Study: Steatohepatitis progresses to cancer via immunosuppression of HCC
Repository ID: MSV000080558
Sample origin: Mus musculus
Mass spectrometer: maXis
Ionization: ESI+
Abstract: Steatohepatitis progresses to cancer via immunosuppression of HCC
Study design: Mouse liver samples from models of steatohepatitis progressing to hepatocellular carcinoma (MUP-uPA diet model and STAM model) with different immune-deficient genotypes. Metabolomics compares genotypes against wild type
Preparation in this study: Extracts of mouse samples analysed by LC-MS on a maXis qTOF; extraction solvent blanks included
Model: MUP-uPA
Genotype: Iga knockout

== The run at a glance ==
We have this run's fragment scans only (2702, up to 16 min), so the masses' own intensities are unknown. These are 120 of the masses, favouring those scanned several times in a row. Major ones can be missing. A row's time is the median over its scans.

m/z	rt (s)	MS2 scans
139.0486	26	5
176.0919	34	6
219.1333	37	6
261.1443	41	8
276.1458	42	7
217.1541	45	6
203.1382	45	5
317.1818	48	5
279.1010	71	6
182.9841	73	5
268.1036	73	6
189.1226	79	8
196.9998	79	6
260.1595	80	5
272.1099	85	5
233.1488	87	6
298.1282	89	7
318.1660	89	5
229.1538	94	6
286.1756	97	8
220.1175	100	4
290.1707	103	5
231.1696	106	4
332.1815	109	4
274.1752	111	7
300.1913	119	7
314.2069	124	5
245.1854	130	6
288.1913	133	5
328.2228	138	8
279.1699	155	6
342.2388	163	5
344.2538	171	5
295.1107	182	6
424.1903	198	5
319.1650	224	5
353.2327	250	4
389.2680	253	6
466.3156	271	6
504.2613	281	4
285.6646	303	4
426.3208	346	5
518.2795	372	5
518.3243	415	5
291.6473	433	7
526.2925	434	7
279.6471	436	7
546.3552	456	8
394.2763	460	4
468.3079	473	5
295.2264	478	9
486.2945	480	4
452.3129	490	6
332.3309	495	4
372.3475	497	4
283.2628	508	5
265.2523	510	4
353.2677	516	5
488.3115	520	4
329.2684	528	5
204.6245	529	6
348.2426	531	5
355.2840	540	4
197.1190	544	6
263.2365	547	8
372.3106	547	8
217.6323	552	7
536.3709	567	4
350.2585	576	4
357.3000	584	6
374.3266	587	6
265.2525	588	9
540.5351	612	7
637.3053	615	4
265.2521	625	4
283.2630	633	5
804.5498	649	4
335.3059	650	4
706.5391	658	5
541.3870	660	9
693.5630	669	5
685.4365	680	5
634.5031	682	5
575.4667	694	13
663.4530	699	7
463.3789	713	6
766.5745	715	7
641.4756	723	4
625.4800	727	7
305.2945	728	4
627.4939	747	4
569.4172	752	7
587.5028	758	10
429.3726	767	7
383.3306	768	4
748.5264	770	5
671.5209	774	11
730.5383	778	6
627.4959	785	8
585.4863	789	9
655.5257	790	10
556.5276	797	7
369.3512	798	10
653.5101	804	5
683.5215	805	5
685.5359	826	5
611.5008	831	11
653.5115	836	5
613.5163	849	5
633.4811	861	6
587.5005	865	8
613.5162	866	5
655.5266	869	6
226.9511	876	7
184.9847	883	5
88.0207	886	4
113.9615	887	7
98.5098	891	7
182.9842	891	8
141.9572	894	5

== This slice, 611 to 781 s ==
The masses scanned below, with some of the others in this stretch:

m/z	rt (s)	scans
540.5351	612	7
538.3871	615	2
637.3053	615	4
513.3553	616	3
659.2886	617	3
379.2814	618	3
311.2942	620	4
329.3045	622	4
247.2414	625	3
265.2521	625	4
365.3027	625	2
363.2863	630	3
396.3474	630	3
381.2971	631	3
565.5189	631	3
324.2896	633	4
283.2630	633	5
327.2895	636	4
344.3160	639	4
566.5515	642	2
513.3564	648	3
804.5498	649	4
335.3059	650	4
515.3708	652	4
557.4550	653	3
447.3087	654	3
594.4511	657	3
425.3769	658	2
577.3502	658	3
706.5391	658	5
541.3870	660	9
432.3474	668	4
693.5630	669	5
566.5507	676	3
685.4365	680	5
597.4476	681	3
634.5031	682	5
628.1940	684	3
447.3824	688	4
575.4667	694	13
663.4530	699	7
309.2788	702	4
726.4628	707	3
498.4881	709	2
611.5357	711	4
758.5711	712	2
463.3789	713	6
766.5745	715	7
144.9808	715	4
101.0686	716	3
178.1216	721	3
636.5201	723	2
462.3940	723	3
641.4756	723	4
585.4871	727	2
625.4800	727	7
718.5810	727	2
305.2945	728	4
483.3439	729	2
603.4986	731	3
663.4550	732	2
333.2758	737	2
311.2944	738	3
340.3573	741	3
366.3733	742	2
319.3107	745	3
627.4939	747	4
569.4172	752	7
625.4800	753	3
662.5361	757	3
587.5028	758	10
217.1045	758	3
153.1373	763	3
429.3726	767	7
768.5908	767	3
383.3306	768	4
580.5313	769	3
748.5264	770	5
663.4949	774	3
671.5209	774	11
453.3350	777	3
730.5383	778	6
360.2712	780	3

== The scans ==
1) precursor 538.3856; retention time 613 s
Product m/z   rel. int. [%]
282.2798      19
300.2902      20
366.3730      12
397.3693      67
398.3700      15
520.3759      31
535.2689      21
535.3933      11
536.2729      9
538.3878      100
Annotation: Fragments are those of a lysophosphatidylethanolamine. Mass fits LPE 22:0, C27H56NO7P, as [M+H]+. The spectrum gives chain length, not branching or attachment site.

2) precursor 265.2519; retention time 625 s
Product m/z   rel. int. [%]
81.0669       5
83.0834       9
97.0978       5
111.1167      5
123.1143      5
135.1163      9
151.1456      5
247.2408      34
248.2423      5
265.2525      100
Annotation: Composition C18H33O+; not identified further. Estimated probability 1.00.

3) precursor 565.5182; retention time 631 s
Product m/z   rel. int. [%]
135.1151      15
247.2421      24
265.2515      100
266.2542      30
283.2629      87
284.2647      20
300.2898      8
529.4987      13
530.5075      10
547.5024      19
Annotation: Composition C36H69O4+; not identified further. Estimated probability 1.00. Likely class: Fatty Acyls.

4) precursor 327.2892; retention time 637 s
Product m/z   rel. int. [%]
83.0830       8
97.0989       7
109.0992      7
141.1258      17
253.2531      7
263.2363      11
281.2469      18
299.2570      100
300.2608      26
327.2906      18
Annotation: C20H39O3+; most likely C20H38O3 as [M+H]+. No structure assigned. Estimated probability 0.98.
Structure candidates for C20H38O3 [M+H]+, most likely first: ethyl 10-oxooctadecanoate, CCCCCCCCC(=O)CCCCCCCCC(=O)OCC (25%) | not listed (75%)

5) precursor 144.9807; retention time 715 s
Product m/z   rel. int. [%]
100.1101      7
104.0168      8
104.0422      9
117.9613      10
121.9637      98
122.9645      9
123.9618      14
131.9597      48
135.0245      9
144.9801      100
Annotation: Reads as inorganic or metal-containing ion. Estimated probability 0.80.

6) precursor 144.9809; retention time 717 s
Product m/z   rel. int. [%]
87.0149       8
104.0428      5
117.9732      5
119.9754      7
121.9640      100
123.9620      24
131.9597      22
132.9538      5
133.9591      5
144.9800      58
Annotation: Reads as inorganic or metal-containing ion. Estimated probability 0.80.

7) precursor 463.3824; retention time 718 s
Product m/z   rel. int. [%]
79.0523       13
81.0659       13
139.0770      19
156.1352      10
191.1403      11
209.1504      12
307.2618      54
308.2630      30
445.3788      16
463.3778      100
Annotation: No confident formula. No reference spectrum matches.

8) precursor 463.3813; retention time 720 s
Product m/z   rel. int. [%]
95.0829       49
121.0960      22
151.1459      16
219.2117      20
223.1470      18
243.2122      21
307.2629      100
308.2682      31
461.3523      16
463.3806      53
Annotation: Small ions: 121.0960 C4H13N2O2+. No confident formula. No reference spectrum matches.

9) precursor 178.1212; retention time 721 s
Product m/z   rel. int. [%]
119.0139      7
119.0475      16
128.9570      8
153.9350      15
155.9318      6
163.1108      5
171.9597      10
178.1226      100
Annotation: Losses from the precursor: C3H9N to 119.0475. Composition C11H16NO+; not identified further. A better scan would help confirm this.

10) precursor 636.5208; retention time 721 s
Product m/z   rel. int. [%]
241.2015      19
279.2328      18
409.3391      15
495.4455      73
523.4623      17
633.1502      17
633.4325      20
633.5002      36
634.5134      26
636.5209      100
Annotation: No confident formula. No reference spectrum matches.

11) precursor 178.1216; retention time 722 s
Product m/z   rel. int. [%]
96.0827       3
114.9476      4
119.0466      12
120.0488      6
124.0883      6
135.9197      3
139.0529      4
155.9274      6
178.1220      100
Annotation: Losses from the precursor: C3H9N to 119.0466. Composition C11H16NO+; not identified further. A better scan would help confirm this.

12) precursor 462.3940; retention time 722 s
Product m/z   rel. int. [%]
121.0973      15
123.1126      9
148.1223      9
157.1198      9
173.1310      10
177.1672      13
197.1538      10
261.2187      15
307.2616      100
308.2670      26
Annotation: Tentative composition C29H52NO3+. Estimated probability 0.61.

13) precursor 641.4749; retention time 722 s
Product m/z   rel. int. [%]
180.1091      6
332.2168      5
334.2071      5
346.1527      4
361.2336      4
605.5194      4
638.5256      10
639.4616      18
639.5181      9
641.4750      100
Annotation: Tentative composition C40H65O6+. A better scan would help confirm this.

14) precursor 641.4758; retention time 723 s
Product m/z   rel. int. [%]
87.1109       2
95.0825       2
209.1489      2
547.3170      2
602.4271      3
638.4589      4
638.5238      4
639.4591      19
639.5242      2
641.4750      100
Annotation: Tentative composition C40H65O6+.

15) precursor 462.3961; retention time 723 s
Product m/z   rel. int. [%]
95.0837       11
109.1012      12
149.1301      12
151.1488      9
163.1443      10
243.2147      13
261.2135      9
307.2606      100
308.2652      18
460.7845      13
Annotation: Tentative composition C29H52NO3+. A better scan would help confirm this. Estimated probability 0.78.

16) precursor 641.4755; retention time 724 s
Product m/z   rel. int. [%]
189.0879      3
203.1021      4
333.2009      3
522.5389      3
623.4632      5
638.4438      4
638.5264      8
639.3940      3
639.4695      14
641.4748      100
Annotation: Losses from the precursor: H2O to 623.4632. Tentative composition C40H65O6+. A better scan would help confirm this.

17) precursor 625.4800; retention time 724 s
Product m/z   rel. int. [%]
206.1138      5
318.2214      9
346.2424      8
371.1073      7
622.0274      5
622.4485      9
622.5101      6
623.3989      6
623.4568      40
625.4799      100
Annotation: Tentative composition C40H65O5+. A better scan would help confirm this.

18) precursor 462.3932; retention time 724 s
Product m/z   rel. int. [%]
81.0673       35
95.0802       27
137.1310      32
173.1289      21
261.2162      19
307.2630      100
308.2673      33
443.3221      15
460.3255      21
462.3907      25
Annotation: Tentative composition C29H52NO3+. A better scan would help confirm this. Much of the strong signal is not assigned to this ion.

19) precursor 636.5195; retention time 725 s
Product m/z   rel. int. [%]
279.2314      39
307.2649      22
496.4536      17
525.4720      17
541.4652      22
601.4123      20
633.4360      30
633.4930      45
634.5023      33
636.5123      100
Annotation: Tentative composition C38H70NO6+.

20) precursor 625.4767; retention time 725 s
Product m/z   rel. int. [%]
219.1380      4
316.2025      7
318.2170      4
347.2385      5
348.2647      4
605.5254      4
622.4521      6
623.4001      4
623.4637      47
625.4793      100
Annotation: Tentative composition C38H66NaO5+. This ion alone may not settle the call.

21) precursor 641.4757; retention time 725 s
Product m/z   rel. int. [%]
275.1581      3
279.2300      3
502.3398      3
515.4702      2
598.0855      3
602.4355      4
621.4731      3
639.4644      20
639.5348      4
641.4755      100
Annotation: Tentative composition C40H65O6+. A better scan would help confirm this.

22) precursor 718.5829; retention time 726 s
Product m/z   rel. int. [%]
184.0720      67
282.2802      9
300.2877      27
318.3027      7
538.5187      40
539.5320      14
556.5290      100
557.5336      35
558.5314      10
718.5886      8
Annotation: Losses from the precursor: C6H10O5 to 556.5290, C6H12O6 to 538.5187. No confident formula. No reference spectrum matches.

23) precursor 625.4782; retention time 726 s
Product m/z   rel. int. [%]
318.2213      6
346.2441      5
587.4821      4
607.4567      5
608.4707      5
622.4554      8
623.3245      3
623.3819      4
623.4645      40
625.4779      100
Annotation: Tentative composition C40H65O5+. A better scan would help confirm this.

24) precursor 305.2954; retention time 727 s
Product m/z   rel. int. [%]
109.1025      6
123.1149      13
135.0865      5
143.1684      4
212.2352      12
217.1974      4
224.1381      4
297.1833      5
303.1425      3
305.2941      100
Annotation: Tentative composition C20H37N2+.

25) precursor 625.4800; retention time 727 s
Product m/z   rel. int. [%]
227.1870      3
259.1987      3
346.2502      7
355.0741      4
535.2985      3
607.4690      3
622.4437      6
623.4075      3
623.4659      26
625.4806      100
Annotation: Losses from the precursor: H2O to 607.4690. Tentative composition C40H65O5+. A better scan would help confirm this.

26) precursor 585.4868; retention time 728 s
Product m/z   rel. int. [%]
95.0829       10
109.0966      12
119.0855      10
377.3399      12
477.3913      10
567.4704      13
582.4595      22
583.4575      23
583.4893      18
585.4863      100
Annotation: Tentative composition C38H65O4+.

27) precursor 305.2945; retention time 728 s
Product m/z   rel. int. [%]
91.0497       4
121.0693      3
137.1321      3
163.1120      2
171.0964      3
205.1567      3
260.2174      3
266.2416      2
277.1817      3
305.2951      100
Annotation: Tentative composition C20H37N2+. A better scan would help confirm this.

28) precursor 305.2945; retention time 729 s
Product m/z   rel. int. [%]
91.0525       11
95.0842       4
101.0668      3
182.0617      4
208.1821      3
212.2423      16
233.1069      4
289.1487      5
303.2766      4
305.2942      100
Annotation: Tentative composition C20H37N2+. A better scan would help confirm this.

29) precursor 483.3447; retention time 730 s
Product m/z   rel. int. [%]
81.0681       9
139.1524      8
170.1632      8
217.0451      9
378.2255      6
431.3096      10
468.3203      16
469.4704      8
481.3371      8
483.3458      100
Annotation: Tentative composition C31H47O4+. A better scan would help confirm this.

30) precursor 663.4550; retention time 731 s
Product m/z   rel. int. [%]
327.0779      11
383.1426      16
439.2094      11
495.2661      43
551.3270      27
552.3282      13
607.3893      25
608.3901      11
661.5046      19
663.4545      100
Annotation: Losses from the precursor: C4H8 to 607.3893. Tentatively Tris(2,4-di-tert-butylphenyl)phosphate, CC(C)(C)c1ccc(OP(=O)(Oc2ccc(C(C)(C)C)cc2C(C)(C)C)Oc2ccc(C(C)(C)C)cc2C(C)(C)C)c(C(C)(C)C)c1 (C42H63O4P, [M+H]+).

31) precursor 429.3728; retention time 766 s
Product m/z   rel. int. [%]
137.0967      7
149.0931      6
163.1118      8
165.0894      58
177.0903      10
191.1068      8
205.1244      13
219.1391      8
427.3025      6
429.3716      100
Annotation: Composition C29H49O2+; not identified further. Estimated probability 0.99.

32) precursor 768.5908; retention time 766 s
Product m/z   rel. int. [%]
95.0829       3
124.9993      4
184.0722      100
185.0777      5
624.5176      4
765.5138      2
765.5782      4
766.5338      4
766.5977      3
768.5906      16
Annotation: [M+H]+ of PC O-36:4, C44H82NO7P (rule-based lipid annotation).

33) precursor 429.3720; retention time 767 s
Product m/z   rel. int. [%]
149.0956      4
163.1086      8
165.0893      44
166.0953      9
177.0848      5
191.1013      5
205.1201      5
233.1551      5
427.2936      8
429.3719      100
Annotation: Composition C29H49O2+; not identified further. Estimated probability 0.99.

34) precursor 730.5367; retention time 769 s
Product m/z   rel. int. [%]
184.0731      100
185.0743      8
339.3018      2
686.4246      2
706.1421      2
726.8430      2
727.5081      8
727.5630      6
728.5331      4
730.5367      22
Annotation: [M+H]+ of PC 32:2, C40H76NO8P (rule-based lipid annotation). Only the total of carbons and double bonds is known.

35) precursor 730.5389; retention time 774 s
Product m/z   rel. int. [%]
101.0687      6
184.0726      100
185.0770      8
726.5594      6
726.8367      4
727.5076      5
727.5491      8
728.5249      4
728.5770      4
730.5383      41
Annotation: PC 32:2, C40H76NO8P, [M+H]+; phosphatidylcholine by its class-specific fragments.

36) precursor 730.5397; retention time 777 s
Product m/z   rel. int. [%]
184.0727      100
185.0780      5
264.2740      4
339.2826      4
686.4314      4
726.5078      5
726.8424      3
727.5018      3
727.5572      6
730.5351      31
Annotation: Lipid: PC 32:2 (C40H76NO8P, [M+H]+).

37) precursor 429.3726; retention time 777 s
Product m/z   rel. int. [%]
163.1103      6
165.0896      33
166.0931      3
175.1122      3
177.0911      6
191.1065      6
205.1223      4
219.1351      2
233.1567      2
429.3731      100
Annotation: Composition C29H49O2+; not identified further. Estimated probability 0.99. Likely class: Prenol lipids.
Structure candidates, most likely first: Cc1c(C)c2c(c(C)c1O)C=CC(C)(CCCC(C)CCCC(C)CCCC(C)C)O2 as [M+H]+ (12%) | Tocopherylquinone, CC1=C(C)C(=O)C(CCC(C)(O)CCCC(C)CCCC(C)CCCC(C)C)=C(C)C1=O as [M+H-H2O]+ (9%) | Cc1c(C)c2c(c(C)c1O)CCC(C)(CCCC(C)CCCC(C)CCCC(C)(C)O)O2 as [M+H-H2O]+ (4%) | 13-hydroxy-alpha-tocopherol, Cc1c(C)c2c(c(C)c1O)CCC(C)(CCCC(C)CCCC(C)CCCC(C)CO)O2 as [M+H-H2O]+ (3%) | not listed (72%)

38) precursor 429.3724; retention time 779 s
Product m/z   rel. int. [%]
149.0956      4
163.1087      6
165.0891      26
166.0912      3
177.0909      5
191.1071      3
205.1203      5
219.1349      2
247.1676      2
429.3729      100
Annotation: Composition C29H49O2+; not identified further. Estimated probability 0.96. Likely class: Prenol lipids.

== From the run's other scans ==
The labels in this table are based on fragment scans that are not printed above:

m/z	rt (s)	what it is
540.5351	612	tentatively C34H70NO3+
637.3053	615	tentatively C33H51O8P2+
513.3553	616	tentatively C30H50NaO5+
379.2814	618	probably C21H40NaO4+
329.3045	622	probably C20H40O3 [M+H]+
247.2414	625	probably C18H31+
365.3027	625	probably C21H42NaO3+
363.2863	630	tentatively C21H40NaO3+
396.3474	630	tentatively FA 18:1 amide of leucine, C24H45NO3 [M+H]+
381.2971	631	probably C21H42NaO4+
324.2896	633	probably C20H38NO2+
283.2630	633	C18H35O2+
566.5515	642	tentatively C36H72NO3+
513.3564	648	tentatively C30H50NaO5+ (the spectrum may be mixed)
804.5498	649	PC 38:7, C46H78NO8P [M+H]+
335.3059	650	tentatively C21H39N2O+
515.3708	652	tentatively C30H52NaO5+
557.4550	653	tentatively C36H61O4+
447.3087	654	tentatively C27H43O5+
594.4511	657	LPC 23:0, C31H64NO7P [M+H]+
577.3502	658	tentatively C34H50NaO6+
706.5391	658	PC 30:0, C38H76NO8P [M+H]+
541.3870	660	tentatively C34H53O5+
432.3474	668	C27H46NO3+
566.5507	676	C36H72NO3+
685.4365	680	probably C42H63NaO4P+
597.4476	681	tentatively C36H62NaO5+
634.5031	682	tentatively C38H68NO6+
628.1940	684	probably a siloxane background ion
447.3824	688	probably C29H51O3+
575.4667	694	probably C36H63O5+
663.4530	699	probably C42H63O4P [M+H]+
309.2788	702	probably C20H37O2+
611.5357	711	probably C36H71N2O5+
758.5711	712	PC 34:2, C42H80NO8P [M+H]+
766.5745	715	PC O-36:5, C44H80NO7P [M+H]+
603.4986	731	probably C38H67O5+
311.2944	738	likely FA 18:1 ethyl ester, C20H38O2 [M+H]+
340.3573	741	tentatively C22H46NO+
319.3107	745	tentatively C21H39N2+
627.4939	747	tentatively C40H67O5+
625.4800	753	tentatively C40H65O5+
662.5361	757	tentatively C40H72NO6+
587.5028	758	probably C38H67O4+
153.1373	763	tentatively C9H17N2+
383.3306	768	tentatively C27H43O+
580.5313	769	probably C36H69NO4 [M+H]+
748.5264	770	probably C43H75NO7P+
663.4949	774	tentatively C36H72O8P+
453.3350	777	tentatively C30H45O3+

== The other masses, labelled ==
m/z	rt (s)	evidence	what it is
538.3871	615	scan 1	LPE 22:0, C27H56NO7P [M+H]+
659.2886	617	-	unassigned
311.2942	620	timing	probably [M+H-H2O]+ of the molecule that gives 329.3045 (C20H40O3)
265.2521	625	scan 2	C18H33O+
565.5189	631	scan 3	C36H69O4+
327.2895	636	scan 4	probably C20H38O3 [M+H]+
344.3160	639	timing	probably [M+NH4]+ of the molecule that gives 327.2895 (C20H38O3)
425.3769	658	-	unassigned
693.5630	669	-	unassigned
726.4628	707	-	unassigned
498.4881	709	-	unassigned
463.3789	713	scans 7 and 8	unassigned
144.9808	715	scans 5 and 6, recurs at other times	probably an inorganic or metal-containing ion (perhaps background, or a peak's tail)
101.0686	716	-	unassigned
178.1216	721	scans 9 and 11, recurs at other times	probably C11H16NO+ (perhaps background, or a peak's tail)
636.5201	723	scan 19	tentatively C38H70NO6+
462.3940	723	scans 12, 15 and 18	tentatively C29H52NO3+
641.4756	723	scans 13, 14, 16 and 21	tentatively C40H65O6+
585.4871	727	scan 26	tentatively C38H65O4+
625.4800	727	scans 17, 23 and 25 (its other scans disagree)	tentatively C40H65O5+
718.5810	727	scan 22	unassigned
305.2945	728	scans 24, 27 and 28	tentatively C20H37N2+
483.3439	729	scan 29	tentatively C31H47O4+
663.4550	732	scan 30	tentatively Tris(2,4-di-tert-butylphenyl)phosphate, C42H63O4P [M+H]+, usually a lab contaminant
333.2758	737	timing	probably [M+Na]+ of the molecule that gives 311.2944 (likely FA 18:1 ethyl ester)
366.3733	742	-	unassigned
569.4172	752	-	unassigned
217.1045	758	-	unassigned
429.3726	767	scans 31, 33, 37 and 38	C29H49O2+
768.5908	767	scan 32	PC O-36:4, C44H82NO7P [M+H]+
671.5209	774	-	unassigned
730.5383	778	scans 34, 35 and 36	PC 32:2, C40H76NO8P [M+H]+
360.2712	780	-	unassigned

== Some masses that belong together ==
- At 622 s, 2 masses probably come from one molecule, C20H40O3: 329.3045 [M+H]+ and 311.2942 [M+H-H2O]+.
- At 636 s, 2 masses probably come from one molecule, C20H38O3: 327.2895 [M+H]+ and 344.3160 [M+NH4]+.
- At 738 s, 2 masses probably come from one molecule, likely FA 18:1 ethyl ester (C20H38O2): 311.2944 [M+H]+ and 333.2758 [M+Na]+.